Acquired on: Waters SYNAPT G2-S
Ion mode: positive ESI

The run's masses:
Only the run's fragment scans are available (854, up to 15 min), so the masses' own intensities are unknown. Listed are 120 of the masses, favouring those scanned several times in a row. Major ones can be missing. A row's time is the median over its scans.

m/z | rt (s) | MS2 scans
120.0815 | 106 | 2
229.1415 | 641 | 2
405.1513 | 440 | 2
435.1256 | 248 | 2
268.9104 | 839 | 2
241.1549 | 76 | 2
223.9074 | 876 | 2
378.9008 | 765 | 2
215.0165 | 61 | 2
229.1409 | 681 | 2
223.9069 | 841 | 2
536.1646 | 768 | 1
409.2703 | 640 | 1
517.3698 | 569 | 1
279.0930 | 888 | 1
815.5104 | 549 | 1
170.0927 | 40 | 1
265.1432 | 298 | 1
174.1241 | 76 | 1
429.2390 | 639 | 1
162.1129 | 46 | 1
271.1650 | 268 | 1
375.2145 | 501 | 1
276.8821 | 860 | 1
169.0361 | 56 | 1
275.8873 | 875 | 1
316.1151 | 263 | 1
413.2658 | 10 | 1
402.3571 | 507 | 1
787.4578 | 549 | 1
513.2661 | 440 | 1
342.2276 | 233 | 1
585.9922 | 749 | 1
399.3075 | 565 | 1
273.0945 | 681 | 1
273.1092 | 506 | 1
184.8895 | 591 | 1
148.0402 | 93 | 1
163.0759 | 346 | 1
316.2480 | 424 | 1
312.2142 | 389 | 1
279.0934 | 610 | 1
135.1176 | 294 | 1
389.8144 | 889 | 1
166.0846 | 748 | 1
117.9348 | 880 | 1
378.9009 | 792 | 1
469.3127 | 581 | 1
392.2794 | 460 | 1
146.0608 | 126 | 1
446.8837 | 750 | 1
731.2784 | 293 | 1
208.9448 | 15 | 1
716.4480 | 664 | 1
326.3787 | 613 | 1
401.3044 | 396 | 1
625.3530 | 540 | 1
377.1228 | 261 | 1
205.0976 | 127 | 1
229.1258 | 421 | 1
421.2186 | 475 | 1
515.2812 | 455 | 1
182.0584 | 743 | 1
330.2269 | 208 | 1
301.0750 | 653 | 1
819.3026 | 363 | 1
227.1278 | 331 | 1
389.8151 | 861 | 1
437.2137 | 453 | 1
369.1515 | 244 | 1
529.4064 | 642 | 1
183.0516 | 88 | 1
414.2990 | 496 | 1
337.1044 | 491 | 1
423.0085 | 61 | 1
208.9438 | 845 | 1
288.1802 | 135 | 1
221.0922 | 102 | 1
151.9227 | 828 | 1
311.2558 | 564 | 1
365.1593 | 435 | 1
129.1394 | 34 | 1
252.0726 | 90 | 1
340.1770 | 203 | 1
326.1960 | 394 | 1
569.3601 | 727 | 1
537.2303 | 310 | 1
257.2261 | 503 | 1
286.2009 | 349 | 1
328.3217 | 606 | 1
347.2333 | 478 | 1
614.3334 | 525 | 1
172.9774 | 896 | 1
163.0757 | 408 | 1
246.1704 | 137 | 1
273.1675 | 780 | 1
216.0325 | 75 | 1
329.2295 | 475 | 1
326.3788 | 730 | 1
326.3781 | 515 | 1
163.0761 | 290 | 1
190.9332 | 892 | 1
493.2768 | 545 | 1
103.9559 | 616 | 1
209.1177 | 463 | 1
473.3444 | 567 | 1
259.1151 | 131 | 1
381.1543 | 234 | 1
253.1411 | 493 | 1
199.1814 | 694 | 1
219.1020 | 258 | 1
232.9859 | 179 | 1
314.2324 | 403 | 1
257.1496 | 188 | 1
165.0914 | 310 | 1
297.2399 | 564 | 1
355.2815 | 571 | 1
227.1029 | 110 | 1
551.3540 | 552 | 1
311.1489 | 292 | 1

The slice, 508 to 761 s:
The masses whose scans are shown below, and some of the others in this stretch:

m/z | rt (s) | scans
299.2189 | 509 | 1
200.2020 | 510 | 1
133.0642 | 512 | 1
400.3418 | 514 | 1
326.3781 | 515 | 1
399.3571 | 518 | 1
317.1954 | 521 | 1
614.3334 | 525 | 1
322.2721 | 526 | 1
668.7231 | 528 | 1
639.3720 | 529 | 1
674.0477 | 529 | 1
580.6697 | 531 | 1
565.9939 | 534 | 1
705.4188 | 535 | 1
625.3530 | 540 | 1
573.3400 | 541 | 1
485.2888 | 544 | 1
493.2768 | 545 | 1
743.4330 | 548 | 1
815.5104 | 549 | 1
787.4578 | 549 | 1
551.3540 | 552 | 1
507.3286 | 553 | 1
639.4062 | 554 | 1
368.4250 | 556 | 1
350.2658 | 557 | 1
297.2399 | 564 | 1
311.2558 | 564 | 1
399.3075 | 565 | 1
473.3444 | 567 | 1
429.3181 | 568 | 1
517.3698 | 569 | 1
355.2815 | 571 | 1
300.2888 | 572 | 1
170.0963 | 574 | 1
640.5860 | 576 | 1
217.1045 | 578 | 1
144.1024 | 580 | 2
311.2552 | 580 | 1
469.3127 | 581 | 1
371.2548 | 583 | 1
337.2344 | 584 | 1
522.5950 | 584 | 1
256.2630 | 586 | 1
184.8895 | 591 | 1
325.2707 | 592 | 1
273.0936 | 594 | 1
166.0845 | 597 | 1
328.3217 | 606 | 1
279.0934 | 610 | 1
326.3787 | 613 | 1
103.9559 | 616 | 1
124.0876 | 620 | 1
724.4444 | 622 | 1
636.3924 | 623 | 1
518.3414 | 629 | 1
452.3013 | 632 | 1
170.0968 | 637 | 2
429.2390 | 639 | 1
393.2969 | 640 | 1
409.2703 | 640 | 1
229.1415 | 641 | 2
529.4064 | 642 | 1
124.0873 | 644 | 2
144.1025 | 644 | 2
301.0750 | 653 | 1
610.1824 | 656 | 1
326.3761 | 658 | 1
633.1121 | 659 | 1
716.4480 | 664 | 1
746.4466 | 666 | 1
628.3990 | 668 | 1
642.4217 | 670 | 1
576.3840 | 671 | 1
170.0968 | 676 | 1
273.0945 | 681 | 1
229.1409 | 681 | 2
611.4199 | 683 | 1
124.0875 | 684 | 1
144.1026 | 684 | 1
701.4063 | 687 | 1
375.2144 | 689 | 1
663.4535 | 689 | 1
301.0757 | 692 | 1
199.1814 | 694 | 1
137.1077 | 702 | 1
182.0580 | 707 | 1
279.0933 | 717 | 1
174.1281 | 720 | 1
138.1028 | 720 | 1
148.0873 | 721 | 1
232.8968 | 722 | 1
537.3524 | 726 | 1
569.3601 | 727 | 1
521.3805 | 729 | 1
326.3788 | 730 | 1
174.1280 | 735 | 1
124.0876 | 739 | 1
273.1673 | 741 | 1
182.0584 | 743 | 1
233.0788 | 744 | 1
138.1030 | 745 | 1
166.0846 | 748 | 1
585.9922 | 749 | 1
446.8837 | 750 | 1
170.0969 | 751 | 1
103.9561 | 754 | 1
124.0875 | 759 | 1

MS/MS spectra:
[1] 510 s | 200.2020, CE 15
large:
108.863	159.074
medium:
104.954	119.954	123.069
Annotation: Best ion formula, uncertain: C12H26NO+. This scan alone may not settle the call. Much of the strong signal is not assigned to this ion. The spectrum may be mixed.

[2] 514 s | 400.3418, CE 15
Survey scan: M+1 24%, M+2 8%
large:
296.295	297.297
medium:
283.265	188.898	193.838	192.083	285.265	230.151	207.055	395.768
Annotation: The ion is C23H46NO4+.

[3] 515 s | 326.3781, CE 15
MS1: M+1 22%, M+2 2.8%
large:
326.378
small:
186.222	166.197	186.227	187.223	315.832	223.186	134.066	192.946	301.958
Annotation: Best ion formula, uncertain: C22H48N+.

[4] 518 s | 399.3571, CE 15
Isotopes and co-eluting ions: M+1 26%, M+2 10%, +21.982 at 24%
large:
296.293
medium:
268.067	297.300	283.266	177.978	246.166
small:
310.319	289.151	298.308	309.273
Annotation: Best ion formula, uncertain: C23H47N2O3+. (p = 0.63).
Peak assignments: 296.293: C19H38NO+; 298.308: C19H40NO+
Possible structures for C23H46N2O3 [M+H]+ (probability): pendecamaine, CCCCCCCCCCCCCCCC(=O)NCCC[N+](C)(C)CC(=O)[O-]: 0.45; other: 0.55

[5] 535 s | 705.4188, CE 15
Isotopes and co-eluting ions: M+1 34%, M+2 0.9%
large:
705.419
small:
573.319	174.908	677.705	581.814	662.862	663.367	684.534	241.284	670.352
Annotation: Best ion formula, uncertain: C37H62NaO11+. Another ion of the same compound would help confirm this.

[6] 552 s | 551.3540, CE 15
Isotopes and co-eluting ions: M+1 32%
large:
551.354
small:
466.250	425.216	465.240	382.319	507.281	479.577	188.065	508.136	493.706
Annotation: The ion is C29H52NaO8+. This scan alone may not settle the call.

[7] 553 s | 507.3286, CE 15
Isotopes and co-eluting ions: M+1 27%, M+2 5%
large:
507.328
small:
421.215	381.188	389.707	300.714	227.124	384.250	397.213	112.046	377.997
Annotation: Best ion formula, uncertain: C29H47O7+. This scan alone may not settle the call.

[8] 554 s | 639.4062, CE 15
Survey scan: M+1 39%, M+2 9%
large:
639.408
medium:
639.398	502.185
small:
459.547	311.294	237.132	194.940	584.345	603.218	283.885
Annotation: Best ion formula, uncertain: C35H59O10+. This scan alone may not settle the call.

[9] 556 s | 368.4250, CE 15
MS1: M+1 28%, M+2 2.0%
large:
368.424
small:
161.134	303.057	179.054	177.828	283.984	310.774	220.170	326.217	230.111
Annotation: Best ion formula, uncertain: C25H54N+.

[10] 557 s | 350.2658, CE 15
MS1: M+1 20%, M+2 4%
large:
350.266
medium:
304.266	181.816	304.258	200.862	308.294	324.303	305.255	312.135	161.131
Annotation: Best ion formula, uncertain: C19H37NNaO3+. Another ion of the same compound would help confirm this. Much of the strong signal is not assigned to this ion.

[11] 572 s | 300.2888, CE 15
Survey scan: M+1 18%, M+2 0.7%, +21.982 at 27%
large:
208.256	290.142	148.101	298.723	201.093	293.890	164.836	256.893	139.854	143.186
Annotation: Best ion formula, uncertain: C18H38NO2+. Much of the strong signal is not assigned to this ion.

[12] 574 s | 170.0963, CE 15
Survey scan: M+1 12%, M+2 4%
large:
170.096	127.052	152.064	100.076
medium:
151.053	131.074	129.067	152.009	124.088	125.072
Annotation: The ion is C12H12N+. This scan alone may not settle the call. Much of the strong signal is not assigned to this ion.

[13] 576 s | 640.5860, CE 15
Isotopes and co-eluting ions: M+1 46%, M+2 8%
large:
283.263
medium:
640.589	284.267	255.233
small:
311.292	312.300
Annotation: Best ion formula, uncertain: C39H78NO5+.
Peak assignments: 255.233: C16H31O2+; 283.263: C18H35O2+; 640.589: C39H78NO5+ precursor

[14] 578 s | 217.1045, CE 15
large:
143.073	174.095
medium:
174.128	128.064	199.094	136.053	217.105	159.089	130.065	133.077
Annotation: Losses from the precursor: H2O to 199.094. The spectrum may be mixed.

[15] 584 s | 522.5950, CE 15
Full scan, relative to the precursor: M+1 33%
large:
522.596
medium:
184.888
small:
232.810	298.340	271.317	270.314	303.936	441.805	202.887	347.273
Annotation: Best ion formula, uncertain: C36H76N+. This scan alone may not settle the call.

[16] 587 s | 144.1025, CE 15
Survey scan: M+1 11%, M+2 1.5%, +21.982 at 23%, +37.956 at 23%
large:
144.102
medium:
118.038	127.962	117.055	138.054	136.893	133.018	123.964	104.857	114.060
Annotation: The ion is C7H14NO2+. This scan alone may not settle the call. Much of the strong signal is not assigned to this ion.

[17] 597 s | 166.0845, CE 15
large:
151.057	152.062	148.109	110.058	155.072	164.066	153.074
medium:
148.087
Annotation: Best ion formula, uncertain: C7H13NNaO2+. Another ion of the same compound would help confirm this. Much of the strong signal is not assigned to this ion. The spectrum may be mixed.

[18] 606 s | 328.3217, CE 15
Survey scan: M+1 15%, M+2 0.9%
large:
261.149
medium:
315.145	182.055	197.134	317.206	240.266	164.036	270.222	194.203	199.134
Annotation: Best ion formula, uncertain: C20H42NO2+. This scan alone may not settle the call. Much of the strong signal is not assigned to this ion.

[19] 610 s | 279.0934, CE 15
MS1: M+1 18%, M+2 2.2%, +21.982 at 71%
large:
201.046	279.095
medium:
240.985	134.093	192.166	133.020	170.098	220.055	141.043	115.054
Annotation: Tentatively Triphenylphosphine oxide, O=P(c1ccccc1)(c1ccccc1)c1ccccc1 (C18H15OP, [M+H]+). (p = 0.62).
Peak assignments: 201.046: C12H10OP+ (loss of C6H6); 279.095: C18H16OP+ precursor
Possible structures for C18H15OP [M+H]+ (probability): Triphenylphosphine oxide, O=P(c1ccccc1)(c1ccccc1)c1ccccc1: 0.62; other: 0.38

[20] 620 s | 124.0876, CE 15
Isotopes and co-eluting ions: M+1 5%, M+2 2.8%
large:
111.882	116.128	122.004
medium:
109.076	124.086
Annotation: The ion is C6H10N3+. This scan alone may not settle the call. Much of the strong signal is not assigned to this ion.

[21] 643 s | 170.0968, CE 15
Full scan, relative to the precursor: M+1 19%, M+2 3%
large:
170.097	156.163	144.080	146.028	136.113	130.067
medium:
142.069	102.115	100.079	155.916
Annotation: Best ion formula, uncertain: C12H12N+. This scan alone may not settle the call. Much of the strong signal is not assigned to this ion.

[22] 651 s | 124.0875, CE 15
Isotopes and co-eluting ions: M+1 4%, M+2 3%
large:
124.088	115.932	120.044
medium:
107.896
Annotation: The ion is C6H10N3+. This scan alone may not settle the call.

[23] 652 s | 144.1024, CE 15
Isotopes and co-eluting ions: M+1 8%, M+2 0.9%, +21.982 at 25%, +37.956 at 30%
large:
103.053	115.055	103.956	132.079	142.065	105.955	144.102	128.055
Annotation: Best ion formula, uncertain: C7H14NO2+. This scan alone may not settle the call. Much of the strong signal is not assigned to this ion.

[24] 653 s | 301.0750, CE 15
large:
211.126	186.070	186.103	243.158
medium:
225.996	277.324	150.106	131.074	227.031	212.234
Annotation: The ion is C18H15NaOP+. Another ion of the same compound would help confirm this. Much of the strong signal is not assigned to this ion. The spectrum may be mixed.

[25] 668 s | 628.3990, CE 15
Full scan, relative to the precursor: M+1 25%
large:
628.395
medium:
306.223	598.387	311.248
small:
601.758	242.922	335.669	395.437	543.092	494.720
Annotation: Losses from the precursor: CH2O to 598.387.

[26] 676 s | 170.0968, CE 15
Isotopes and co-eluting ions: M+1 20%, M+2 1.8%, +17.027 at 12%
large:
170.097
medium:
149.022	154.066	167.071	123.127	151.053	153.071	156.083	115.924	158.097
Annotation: Best ion formula, uncertain: C12H12N+. This scan alone may not settle the call. Much of the strong signal is not assigned to this ion.

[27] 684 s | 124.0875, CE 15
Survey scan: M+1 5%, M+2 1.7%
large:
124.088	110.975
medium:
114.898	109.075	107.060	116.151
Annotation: Best ion formula, uncertain: C6H10N3+. This scan alone may not settle the call.

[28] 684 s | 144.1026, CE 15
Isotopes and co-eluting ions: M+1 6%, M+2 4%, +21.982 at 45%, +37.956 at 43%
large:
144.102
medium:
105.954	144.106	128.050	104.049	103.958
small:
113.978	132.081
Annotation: Best ion formula, uncertain: C7H14NO2+. This scan alone may not settle the call.

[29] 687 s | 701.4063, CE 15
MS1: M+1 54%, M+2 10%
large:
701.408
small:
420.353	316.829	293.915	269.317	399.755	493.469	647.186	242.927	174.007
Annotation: Best ion formula, uncertain: C42H63KO4P+. Another ion of the same compound would help confirm this.

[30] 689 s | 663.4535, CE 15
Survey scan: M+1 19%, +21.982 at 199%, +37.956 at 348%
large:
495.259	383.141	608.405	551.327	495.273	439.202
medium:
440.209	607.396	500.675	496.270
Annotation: Best ion formula, uncertain: C42H64O4P+. Much of the strong signal is not assigned to this ion.

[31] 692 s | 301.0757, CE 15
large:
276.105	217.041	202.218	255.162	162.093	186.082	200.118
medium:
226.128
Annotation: The ion is C18H15NaOP+. Another ion of the same compound would help confirm this. Much of the strong signal is not assigned to this ion. The spectrum may be mixed.

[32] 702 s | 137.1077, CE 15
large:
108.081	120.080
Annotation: The ion is C8H13N2+. (p = 0.99).
Peak assignments: 108.081: C7H10N+ (loss of CH3N); 120.080: C8H10N+ (loss of NH3)
Possible structures for C8H12N2 [M+H]+ (probability): NCc1cccc(CN)c1: 0.13; octa-3,5-diene-1,8-diimine, N=CCC=CC=CCC=N: 0.06; 4-(2-aminoethyl)aniline, NCCc1ccc(N)cc1: 0.06; N'-(4-methylphenyl)methanediamine, Cc1ccc(NCN)cc1: 0.03; 3-buta-1,2,3-trienylpyrrolidin-3-amine, C=C=C=CC1(N)CCNC1: 0.03; other: 0.69

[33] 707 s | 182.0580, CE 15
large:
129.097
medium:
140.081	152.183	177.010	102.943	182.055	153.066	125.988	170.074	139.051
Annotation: Best ion formula, uncertain: C7H13KNO2+. Another ion of the same compound would help confirm this. Much of the strong signal is not assigned to this ion. The spectrum may be mixed.

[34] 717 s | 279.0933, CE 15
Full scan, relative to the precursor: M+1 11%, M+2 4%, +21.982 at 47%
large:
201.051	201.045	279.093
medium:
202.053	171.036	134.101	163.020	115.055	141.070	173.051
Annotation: The ion is C18H16OP+.

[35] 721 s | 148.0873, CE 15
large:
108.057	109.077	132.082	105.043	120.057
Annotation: Best ion formula, uncertain: C8H10N3+. This scan alone may not settle the call. The spectrum may be mixed.

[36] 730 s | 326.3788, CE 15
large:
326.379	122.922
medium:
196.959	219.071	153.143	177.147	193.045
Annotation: Best ion formula, uncertain: C22H48N+. This scan alone may not settle the call. Much of the strong signal is not assigned to this ion. The spectrum may be mixed.

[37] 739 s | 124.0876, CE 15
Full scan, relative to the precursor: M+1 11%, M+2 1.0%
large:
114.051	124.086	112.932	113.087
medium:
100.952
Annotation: Best ion formula, uncertain: C6H10N3+. This scan alone may not settle the call. Much of the strong signal is not assigned to this ion.

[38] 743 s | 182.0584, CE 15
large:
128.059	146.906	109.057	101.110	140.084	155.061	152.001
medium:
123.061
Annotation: Best ion formula, uncertain: C7H13KNO2+. Another ion of the same compound would help confirm this. Much of the strong signal is not assigned to this ion. The spectrum may be mixed.

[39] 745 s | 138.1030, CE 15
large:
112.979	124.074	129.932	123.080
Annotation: Best ion formula, uncertain: C7H12N3+. This scan alone may not settle the call. Much of the strong signal is not assigned to this ion. The spectrum may be mixed.

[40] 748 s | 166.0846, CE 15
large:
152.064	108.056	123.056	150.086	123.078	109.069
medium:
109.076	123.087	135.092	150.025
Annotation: Best ion formula, uncertain: C7H13NNaO2+. Another ion of the same compound would help confirm this. Much of the strong signal is not assigned to this ion. The spectrum may be mixed.

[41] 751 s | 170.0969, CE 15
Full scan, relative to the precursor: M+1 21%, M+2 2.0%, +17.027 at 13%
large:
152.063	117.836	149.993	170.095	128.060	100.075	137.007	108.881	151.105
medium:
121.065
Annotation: Best ion formula, uncertain: C12H12N+. This scan alone may not settle the call. Much of the strong signal is not assigned to this ion.

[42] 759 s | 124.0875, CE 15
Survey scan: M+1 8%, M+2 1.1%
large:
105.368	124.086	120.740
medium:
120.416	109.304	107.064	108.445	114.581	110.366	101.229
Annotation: The ion is C6H10N3+. This scan alone may not settle the call. Much of the strong signal is not assigned to this ion.

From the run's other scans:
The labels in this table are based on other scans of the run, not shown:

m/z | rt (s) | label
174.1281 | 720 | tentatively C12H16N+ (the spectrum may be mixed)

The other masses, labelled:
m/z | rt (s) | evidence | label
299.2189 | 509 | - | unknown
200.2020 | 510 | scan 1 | tentatively C12H26NO+ (the spectrum may be mixed)
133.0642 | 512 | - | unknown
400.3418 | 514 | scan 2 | probably C23H46NO4+
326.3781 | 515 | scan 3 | tentatively C22H48N+
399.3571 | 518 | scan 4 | tentatively C23H47N2O3+
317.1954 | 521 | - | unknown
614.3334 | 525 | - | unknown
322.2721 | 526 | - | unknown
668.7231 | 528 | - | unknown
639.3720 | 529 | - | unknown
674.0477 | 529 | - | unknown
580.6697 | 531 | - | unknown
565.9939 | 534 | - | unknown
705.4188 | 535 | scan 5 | tentatively C37H62NaO11+
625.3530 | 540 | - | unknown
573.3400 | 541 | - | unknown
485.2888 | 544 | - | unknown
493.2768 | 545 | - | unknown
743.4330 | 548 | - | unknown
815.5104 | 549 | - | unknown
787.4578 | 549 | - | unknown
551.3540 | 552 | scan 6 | probably C29H52NaO8+
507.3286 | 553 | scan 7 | tentatively C29H47O7+
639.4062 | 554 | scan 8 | tentatively C35H59O10+
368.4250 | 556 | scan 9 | tentatively C25H54N+
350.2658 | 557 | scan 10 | tentatively C19H37NNaO3+ (the spectrum may be mixed)
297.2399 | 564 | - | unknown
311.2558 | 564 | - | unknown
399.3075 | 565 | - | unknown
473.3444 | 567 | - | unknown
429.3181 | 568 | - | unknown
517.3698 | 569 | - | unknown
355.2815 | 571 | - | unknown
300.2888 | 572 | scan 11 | tentatively C18H38NO2+ (the spectrum may be mixed)
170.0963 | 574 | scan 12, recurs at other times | probably C12H12N+ (the spectrum may be mixed) (perhaps background, or a peak's tail)
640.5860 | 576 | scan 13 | tentatively C39H78NO5+
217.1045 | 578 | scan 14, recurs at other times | unknown (perhaps background, or a peak's tail)
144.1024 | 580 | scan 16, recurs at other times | probably C7H14NO2+ (the spectrum may be mixed) (perhaps background, or a peak's tail)
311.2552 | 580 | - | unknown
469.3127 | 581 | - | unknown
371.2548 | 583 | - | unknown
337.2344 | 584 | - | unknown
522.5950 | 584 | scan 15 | tentatively C36H76N+
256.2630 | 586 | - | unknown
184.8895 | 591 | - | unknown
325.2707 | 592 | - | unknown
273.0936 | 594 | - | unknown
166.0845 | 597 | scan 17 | tentatively C7H13NNaO2+ (the spectrum may be mixed)
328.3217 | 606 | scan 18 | tentatively C20H42NO2+ (the spectrum may be mixed)
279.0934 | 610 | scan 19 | tentatively Triphenylphosphine oxide, C18H15OP [M+H]+, usually a lab contaminant
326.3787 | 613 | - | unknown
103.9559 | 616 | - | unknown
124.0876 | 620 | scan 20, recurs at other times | probably C6H10N3+ (the spectrum may be mixed) (perhaps background, or a peak's tail)
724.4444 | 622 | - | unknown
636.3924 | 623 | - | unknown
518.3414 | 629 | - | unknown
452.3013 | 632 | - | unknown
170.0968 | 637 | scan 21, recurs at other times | tentatively C12H12N+ (the spectrum may be mixed) (perhaps background, or a peak's tail)
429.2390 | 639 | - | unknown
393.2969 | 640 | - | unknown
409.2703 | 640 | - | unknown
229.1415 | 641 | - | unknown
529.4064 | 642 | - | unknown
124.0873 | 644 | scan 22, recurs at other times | probably C6H10N3+ (perhaps background, or a peak's tail)
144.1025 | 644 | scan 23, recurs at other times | tentatively C7H14NO2+ (the spectrum may be mixed) (perhaps background, or a peak's tail)
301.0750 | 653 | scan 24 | probably C18H15NaOP+ (the spectrum may be mixed)
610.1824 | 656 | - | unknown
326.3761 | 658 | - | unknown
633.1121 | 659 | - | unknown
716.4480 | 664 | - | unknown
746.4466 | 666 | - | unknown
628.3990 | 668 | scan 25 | unknown
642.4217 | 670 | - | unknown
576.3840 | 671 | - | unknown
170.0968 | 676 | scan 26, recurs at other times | tentatively C12H12N+ (the spectrum may be mixed) (perhaps background, or a peak's tail)
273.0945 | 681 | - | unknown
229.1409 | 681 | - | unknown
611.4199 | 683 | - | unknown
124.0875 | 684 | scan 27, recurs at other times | tentatively C6H10N3+ (perhaps background, or a peak's tail)
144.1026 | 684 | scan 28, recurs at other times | tentatively C7H14NO2+ (perhaps background, or a peak's tail)
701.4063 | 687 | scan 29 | tentatively C42H63KO4P+
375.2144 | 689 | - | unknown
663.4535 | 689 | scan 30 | tentatively C42H64O4P+ (the spectrum may be mixed)
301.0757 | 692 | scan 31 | probably C18H15NaOP+ (the spectrum may be mixed)
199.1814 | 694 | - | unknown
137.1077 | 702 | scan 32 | C8H13N2+
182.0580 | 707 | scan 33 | tentatively C7H13KNO2+ (the spectrum may be mixed)
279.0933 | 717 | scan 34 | probably C18H16OP+
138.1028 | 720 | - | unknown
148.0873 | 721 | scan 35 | tentatively C8H10N3+ (the spectrum may be mixed)
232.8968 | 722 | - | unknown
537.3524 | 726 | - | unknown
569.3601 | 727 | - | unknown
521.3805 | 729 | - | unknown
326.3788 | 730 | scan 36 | tentatively C22H48N+ (the spectrum may be mixed)
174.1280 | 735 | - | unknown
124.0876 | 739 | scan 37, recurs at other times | tentatively C6H10N3+ (the spectrum may be mixed) (perhaps background, or a peak's tail)
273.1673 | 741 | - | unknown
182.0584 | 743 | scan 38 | tentatively C7H13KNO2+ (the spectrum may be mixed)
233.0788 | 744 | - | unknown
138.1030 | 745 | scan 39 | tentatively C7H12N3+ (the spectrum may be mixed)
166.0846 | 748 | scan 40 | tentatively C7H13NNaO2+ (the spectrum may be mixed)
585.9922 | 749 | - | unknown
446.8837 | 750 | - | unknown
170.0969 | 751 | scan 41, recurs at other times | tentatively C12H12N+ (the spectrum may be mixed) (perhaps background, or a peak's tail)
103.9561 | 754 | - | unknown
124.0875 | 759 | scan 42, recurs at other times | probably C6H10N3+ (the spectrum may be mixed) (perhaps background, or a peak's tail)